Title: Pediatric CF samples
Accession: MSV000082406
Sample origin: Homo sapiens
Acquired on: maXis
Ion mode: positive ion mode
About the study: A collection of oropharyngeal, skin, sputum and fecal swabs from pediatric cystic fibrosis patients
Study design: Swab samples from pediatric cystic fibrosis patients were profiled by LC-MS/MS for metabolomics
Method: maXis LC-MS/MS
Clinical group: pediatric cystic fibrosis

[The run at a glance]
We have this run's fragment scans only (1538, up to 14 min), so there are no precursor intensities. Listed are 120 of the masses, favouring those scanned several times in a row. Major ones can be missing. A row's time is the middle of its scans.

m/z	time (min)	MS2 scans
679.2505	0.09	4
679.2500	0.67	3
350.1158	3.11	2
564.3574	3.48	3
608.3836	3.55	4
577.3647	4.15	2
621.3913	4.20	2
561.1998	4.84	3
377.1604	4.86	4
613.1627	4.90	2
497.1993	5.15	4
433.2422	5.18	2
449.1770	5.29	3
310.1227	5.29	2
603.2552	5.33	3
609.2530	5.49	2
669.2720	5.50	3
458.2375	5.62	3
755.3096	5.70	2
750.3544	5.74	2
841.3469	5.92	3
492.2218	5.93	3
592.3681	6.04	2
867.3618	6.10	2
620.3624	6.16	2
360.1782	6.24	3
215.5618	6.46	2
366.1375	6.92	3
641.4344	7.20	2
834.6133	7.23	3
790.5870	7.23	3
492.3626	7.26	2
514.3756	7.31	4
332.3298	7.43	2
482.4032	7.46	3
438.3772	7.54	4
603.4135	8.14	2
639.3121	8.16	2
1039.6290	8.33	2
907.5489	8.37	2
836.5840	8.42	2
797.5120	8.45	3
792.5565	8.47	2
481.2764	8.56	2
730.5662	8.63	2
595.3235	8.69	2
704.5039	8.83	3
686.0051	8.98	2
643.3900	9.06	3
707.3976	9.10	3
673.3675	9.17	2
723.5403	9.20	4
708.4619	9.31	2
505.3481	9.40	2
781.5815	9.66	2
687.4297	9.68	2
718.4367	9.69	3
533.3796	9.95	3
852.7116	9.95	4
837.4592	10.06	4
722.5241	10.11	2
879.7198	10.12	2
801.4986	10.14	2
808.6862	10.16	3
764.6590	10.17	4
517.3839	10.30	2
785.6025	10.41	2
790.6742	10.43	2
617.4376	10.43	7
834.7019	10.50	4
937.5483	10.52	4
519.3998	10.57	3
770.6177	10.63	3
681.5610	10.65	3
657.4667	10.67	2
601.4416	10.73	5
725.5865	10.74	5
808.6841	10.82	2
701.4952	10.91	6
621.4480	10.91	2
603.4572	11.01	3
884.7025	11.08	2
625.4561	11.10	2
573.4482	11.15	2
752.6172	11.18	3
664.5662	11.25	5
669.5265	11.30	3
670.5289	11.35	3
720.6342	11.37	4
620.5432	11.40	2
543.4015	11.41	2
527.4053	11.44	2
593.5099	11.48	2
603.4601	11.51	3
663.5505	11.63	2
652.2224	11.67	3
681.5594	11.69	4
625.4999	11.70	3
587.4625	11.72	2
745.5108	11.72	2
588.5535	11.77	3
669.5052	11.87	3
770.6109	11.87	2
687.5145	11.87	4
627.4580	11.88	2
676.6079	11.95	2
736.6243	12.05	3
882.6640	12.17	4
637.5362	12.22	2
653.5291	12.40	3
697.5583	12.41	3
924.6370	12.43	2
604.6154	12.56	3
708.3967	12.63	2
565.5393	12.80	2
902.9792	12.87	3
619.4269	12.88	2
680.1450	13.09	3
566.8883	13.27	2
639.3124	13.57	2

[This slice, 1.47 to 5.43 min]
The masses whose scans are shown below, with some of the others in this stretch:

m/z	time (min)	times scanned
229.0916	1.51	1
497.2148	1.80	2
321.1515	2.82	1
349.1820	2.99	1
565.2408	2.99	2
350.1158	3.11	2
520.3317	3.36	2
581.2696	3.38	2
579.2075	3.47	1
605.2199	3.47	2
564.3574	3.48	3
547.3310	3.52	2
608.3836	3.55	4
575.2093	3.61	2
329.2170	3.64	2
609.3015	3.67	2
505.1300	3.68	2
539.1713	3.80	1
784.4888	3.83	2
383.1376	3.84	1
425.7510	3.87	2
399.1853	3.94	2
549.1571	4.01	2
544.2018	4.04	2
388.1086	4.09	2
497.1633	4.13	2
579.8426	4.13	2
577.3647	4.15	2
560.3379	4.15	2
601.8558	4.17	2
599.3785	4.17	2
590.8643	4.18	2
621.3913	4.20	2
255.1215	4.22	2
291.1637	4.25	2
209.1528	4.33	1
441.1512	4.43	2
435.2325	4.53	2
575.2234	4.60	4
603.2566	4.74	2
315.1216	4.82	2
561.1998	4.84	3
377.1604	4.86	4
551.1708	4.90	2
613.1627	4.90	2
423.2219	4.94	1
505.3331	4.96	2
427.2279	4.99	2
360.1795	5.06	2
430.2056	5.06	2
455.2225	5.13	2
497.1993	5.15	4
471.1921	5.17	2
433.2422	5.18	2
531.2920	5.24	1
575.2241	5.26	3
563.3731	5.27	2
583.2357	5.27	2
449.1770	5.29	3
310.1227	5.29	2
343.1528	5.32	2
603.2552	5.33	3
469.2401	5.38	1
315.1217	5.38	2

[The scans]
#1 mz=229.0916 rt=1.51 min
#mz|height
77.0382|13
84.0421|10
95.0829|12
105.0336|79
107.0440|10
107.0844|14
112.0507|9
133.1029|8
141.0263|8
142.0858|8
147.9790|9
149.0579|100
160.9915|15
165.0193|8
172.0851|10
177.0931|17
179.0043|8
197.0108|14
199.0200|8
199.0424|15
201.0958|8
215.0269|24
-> Unknown.

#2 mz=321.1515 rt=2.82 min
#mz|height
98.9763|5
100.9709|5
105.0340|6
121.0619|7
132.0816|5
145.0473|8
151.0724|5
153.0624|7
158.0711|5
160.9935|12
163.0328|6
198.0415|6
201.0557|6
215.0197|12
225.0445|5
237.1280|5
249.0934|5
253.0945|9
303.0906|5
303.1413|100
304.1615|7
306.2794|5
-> Precursor loses H2O to 303.1413.

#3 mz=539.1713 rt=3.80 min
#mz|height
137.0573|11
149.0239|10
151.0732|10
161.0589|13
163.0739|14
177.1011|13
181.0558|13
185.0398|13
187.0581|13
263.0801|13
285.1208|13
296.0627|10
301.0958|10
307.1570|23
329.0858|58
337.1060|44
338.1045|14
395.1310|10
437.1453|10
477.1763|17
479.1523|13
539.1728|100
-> Precursor loses C2H4O2 to 479.1523.

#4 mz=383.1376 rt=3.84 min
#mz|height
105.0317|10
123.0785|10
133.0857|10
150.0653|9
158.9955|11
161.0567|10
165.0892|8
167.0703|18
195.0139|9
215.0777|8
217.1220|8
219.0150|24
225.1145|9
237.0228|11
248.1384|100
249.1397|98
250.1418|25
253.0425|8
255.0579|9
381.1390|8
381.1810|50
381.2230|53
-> Fragments with one fitting formula: 167.0703 C9H11O3+, 133.0857 C6H13O3+.

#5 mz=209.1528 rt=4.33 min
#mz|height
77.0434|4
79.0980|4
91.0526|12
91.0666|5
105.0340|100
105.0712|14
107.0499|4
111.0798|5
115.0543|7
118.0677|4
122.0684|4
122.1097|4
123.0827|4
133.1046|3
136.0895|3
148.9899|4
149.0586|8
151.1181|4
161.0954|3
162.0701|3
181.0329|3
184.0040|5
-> The ion is C13H21O2+. Confidence 0.91.
Annotated peaks:
111.0798 C7H11O+ (C6H10O lost)
105.0340 C7H5O+
Candidates for C13H20O2 [M+H]+, with the chance of each:
(2-(1-Propoxyethoxy)ethyl)benzene, CCCOC(C)OCCc1ccccc1: 10%
something else: 90%

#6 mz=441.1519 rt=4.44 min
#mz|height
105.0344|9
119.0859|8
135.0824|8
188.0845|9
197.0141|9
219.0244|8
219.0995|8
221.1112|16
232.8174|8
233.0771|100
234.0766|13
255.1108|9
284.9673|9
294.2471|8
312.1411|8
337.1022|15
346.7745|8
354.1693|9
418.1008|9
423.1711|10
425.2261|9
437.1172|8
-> Ion formula probably C22H26NaO8+. A better scan would help confirm this. Confidence 0.80.
Annotated peaks:
337.1022 C18H18NaO5+ (C4H8O3 lost)
233.0771 C11H14NaO4+
219.0995 C11H16NaO3+
119.0859 C9H11+

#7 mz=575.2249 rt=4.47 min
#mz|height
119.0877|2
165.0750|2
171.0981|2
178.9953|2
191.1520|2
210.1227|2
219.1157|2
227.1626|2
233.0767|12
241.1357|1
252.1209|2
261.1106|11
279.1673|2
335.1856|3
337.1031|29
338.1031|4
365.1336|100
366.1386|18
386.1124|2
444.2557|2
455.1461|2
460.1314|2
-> Ion C31H36NaO9+, likely [M+Na]+ of C31H36O9; structure open. A better scan would help confirm this. Confidence 0.71.
Annotated peaks:
365.1336 C20H22NaO5+
337.1031 C18H18NaO5+
261.1106 C15H17O4+
233.0767 C11H14NaO4+

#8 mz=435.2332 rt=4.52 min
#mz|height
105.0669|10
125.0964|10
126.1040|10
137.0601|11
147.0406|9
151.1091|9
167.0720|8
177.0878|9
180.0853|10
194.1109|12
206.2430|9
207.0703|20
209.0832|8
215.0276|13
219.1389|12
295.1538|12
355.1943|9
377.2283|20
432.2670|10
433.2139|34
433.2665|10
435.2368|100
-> Fragments with one fitting formula: 137.0601 C8H9O2+, 125.0964 C8H13O+.

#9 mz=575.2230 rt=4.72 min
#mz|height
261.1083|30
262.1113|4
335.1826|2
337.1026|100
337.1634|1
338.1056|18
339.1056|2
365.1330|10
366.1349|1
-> Ion formula probably C31H36NaO9+. Confidence 0.60.
Annotated peaks:
365.1330 C20H22NaO5+
337.1026 C18H18NaO5+
261.1083 C13H18NaO4+

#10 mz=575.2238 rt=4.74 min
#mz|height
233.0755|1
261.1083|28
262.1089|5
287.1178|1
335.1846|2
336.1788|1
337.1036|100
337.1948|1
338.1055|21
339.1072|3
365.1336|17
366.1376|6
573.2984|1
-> Ion formula probably C31H36NaO9+. Confidence 0.60.
Annotated peaks:
365.1336 C20H22NaO5+
337.1036 C18H18NaO5+
261.1083 C13H18NaO4+

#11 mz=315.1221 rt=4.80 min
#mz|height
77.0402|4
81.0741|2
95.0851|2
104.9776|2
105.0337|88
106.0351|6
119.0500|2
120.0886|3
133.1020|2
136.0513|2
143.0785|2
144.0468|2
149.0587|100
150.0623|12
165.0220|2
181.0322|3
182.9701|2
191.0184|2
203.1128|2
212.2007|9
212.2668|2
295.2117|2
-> [M+H]+ of C18H18O5; best candidate, uncertain: Diethylene glycol dibenzoate, O=C(OCCOCCOC(=O)c1ccccc1)c1ccccc1. Confidence 0.68. Class: Benzene and substituted derivatives. A better scan would help confirm this.
Annotated peaks:
149.0587 C9H9O2+ (C9H10O3 lost)
105.0337 C7H5O+
Candidates for C18H18O5 [M+H]+, with the chance of each:
Diethylene glycol dibenzoate, O=C(OCCOCCOC(=O)c1ccccc1)c1ccccc1: 68%
something else: 32%

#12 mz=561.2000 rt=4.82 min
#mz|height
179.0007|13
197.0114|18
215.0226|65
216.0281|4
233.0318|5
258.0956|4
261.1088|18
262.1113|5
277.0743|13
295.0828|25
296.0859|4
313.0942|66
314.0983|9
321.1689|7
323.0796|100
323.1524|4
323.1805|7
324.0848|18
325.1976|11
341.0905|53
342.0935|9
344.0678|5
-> Ion C29H29F4N2O5+, likely [M+H]+ of C29H28F4N2O5; structure open. A better scan would help confirm this. Confidence 0.75.
Annotated peaks:
344.0678 C19H10F4NO+
233.0318 C12H4F3N2+
Candidates for C29H28F4N2O5 [M+H]+, with the chance of each:
COCCCOC(=O)Cc1ccc(C)cc1OCc1cc(-c2ccnc(CN)c2F)c2occ(C(F)(F)F)c2c1: 21%
something else: 79%

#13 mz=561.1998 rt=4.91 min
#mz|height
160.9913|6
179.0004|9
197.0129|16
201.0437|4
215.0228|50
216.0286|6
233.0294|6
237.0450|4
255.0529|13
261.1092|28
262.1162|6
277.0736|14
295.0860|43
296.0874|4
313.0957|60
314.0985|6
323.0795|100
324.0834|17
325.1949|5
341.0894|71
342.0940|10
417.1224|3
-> Ion C29H29F4N2O5+, likely [M+H]+ of C29H28F4N2O5; structure open. A better scan would help confirm this. Confidence 0.73.
Annotated peaks:
313.0957 C15H13F4N2O+
Candidates for C29H28F4N2O5 [M+H]+, with the chance of each:
COCCCOC(=O)Cc1ccc(C)cc1OCc1cc(-c2ccnc(CN)c2F)c2occ(C(F)(F)F)c2c1: 21%
something else: 79%

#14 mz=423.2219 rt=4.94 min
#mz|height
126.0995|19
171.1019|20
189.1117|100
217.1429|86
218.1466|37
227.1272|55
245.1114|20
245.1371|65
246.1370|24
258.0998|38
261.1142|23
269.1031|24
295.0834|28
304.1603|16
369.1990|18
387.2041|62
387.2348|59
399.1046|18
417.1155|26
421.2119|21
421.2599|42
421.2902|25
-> Fragments with one fitting formula: 171.1019 C9H15O3+.

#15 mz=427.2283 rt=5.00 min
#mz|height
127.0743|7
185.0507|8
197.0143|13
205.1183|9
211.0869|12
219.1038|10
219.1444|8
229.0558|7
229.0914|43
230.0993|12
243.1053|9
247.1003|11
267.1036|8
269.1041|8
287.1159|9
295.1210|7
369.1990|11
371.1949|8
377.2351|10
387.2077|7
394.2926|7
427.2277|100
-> Ion formula probably C20H36NaO8+. Another ion of the same compound would help confirm this.

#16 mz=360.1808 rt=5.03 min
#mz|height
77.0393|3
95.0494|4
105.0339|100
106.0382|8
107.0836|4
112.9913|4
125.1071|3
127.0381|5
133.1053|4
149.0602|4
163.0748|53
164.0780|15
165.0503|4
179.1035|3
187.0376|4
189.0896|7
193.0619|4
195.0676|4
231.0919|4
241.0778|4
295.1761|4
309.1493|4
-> The ion is C20H26NO5+. A better scan would help confirm this. Confidence 0.93.
Annotated peaks:
189.0896 C12H13O2+ (C8H13NO3 lost)
163.0748 C10H11O2+ (C10H15NO3 lost)
127.0381 C6H7O3+
105.0339 C7H5O+

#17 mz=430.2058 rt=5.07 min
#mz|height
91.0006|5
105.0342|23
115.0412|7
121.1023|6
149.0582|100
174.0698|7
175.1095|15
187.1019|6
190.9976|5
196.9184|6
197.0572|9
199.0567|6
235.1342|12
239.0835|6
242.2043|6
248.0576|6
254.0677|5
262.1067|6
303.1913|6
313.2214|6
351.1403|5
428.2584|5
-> Ion formula probably C20H32NO9+. A better scan would help confirm this.

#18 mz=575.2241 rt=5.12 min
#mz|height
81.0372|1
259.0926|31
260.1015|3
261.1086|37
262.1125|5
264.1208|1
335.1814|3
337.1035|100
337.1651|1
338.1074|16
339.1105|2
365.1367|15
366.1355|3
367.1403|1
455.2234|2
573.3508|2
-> Ion formula probably C31H36NaO9+. Confidence 0.60.
Annotated peaks:
337.1035 C18H18NaO5+
261.1086 C13H18NaO4+
259.0926 C13H16NaO4+

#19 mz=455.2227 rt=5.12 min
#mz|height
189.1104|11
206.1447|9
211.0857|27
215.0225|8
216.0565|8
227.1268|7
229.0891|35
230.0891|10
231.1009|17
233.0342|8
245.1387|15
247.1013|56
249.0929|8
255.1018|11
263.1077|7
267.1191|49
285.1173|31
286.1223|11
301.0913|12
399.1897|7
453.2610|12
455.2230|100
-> Ion formula probably C21H36NaO9+. Another ion of the same compound would help confirm this.

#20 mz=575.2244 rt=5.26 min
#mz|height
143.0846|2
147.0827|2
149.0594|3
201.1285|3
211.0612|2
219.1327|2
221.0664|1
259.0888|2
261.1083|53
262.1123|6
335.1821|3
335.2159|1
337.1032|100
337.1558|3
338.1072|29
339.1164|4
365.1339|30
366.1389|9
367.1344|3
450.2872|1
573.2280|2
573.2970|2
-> Ion C31H36NaO9+, likely [M+Na]+ of C31H36O9; structure open. Confidence 0.77.
Annotated peaks:
365.1339 C20H22NaO5+
337.1032 C18H18NaO5+
261.1083 C13H18NaO4+

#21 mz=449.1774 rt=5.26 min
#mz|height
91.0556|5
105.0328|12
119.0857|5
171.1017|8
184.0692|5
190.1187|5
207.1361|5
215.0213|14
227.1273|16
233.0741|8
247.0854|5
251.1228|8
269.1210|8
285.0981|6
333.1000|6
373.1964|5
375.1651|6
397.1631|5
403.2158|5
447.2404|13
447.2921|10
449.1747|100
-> Ion formula probably C21H30NaO9+. A better scan would help confirm this.

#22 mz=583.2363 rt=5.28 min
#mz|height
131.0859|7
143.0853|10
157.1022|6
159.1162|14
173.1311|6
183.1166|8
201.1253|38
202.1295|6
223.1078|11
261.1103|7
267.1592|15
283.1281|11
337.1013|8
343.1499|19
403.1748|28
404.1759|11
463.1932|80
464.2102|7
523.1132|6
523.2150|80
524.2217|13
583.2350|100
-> Ion C26H40NaO13+, likely [M+Na]+ of C26H40O13; structure open. Confidence 0.71.
Annotated peaks:
583.2350 C26H40NaO13+ (precursor)
343.1499 C18H24NaO5+
267.1592 C15H23O4+
223.1078 C14H16NaO+
201.1253 C12H18NaO+
183.1166 C14H15+
173.1311 C13H17+
159.1162 C12H15+
143.0853 C11H11+
131.0859 C10H11+

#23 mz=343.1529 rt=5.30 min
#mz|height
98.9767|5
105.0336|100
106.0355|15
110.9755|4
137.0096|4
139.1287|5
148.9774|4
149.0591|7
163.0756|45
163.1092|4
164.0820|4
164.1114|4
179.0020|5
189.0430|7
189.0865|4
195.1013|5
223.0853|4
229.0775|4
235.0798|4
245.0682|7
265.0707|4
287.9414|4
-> [M+H]+ of C20H22O5; probably Di(propylene glycol) dibenzoate, CC(COCC(C)OC(=O)c1ccccc1)OC(=O)c1ccccc1 or a near isomer. Confidence 0.75. Class: Benzene and substituted derivatives.
Annotated peaks:
195.1013 C11H15O3+ (C9H8O2 lost)
163.0756 C10H11O2+ (C10H12O3 lost)
149.0591 C9H9O2+ (C11H14O3 lost)
105.0336 C7H5O+
Candidates for C20H22O5 [M+H]+, with the chance of each:
Di(propylene glycol) dibenzoate, CC(COCC(C)OC(=O)c1ccccc1)OC(=O)c1ccccc1: 43%
3-(2-benzoyloxypropoxy)propyl benzoate, CC(COCCCOC(=O)c1ccccc1)OC(=O)c1ccccc1: 11%
2-(2-benzoyloxypropoxy)propyl benzoate, CC(COC(=O)c1ccccc1)OCC(C)OC(=O)c1ccccc1: 11%
something else: 35%

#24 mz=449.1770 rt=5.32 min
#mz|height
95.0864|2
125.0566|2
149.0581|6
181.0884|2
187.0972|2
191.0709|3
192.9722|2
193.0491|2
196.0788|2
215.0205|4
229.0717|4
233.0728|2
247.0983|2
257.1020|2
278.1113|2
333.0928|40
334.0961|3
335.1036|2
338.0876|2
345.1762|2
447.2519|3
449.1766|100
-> Ion formula probably C21H30NaO9+. A better scan would help confirm this. Confidence 0.82.
Annotated peaks:
449.1766 C21H30NaO9+ (precursor)
333.0928 C15H18NaO7+ (C6H12O2 lost)
257.1020 C12H17O6+ (C9H13NaO3 lost)
193.0491 C10H9O4+
125.0566 C5H10NaO2+

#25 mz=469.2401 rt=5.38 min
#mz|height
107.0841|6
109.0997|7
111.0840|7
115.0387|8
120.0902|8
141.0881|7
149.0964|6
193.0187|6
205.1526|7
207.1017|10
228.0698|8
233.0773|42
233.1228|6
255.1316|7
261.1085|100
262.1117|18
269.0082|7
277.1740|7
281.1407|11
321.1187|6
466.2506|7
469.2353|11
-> Fragments with one fitting formula: 149.0964 C10H13O+, 115.0387 C5H7O3+.

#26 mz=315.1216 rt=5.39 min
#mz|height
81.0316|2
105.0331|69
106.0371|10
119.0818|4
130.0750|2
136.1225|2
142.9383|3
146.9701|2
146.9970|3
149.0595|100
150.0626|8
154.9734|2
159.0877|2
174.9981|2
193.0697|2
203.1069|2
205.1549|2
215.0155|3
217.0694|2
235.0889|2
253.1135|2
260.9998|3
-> [M+H]+ of C18H18O5; best candidate, uncertain: Diethylene glycol dibenzoate, O=C(OCCOCCOC(=O)c1ccccc1)c1ccccc1. Confidence 0.68. Class: Benzene and substituted derivatives. A better scan would help confirm this.
Annotated peaks:
149.0595 C9H9O2+ (C9H10O3 lost)
105.0331 C7H5O+
Candidates for C18H18O5 [M+H]+, with the chance of each:
Diethylene glycol dibenzoate, O=C(OCCOCCOC(=O)c1ccccc1)c1ccccc1: 68%
something else: 32%

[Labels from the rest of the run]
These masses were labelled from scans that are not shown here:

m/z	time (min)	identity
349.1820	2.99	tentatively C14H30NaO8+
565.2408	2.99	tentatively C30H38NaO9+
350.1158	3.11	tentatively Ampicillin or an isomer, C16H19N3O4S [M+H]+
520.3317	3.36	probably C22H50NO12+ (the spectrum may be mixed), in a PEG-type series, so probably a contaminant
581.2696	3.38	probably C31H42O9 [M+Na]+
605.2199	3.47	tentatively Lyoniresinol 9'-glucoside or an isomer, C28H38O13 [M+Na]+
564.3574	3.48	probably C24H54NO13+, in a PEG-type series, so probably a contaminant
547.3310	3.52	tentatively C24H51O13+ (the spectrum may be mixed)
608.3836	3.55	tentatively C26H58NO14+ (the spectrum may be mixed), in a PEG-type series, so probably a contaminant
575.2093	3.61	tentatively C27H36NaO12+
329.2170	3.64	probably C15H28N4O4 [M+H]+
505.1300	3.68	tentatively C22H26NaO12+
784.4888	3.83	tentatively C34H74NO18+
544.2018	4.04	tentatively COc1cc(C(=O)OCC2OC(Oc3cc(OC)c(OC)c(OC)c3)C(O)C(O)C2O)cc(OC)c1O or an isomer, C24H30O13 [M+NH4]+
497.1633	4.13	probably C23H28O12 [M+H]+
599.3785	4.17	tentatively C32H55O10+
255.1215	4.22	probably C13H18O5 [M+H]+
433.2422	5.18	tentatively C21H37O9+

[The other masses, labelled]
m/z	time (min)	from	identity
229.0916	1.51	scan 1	no label
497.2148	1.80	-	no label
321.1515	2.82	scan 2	no label
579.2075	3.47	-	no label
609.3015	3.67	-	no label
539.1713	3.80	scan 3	no label
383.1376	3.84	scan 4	no label
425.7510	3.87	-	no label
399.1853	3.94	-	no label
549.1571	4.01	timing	probably [M+Na]+ of the molecule that gives 544.2018 (C24H30O13)
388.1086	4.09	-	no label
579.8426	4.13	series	probably a PEG-type polymer or detergent, in a series with steps of C2H4O
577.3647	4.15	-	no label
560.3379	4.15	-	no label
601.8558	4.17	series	probably a PEG-type polymer or detergent, in a series with steps of C2H4O
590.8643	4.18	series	probably a PEG-type polymer or detergent, in a series with steps of C2H4O
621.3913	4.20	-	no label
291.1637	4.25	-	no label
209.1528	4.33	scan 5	C13H21O2+
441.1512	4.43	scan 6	tentatively C22H26NaO8+
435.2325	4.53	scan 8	no label
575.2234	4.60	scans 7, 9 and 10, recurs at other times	probably C31H36O9 [M+Na]+ (perhaps background, or a peak's tail)
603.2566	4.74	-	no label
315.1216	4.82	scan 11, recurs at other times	tentatively Diethylene glycol dibenzoate, C18H18O5 [M+H]+, usually a lab contaminant (perhaps background, or a peak's tail)
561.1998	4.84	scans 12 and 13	probably C29H28F4N2O5 [M+H]+
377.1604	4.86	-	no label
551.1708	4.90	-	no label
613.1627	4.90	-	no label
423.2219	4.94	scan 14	no label
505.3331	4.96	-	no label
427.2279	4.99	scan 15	tentatively C20H36NaO8+
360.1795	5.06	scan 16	probably C20H26NO5+
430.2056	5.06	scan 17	tentatively C20H32NO9+
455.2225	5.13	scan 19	tentatively C21H36NaO9+
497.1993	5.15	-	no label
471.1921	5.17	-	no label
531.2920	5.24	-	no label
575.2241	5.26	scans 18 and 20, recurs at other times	probably C31H36O9 [M+Na]+ (perhaps background, or a peak's tail)
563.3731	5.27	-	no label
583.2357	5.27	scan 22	probably C26H40O13 [M+Na]+
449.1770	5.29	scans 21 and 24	tentatively C21H30NaO9+
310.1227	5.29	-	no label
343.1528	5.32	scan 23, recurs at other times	likely Di(propylene glycol) dibenzoate or an isomer, C20H22O5 [M+H]+, usually a lab contaminant (perhaps background, or a peak's tail)
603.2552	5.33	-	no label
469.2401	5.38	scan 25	no label
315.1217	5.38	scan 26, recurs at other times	tentatively Diethylene glycol dibenzoate, C18H18O5 [M+H]+, usually a lab contaminant (perhaps background, or a peak's tail)

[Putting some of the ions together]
- At 4.04 min, 2 masses probably come from one molecule, tentatively COc1cc(C(=O)OCC2OC(Oc3cc(OC)c(OC)c(OC)c3)C(O)C(O)C2O)cc(OC)c1O or an isomer (C24H30O13): 544.2018 [M+NH4]+ and 549.1571 [M+Na]+.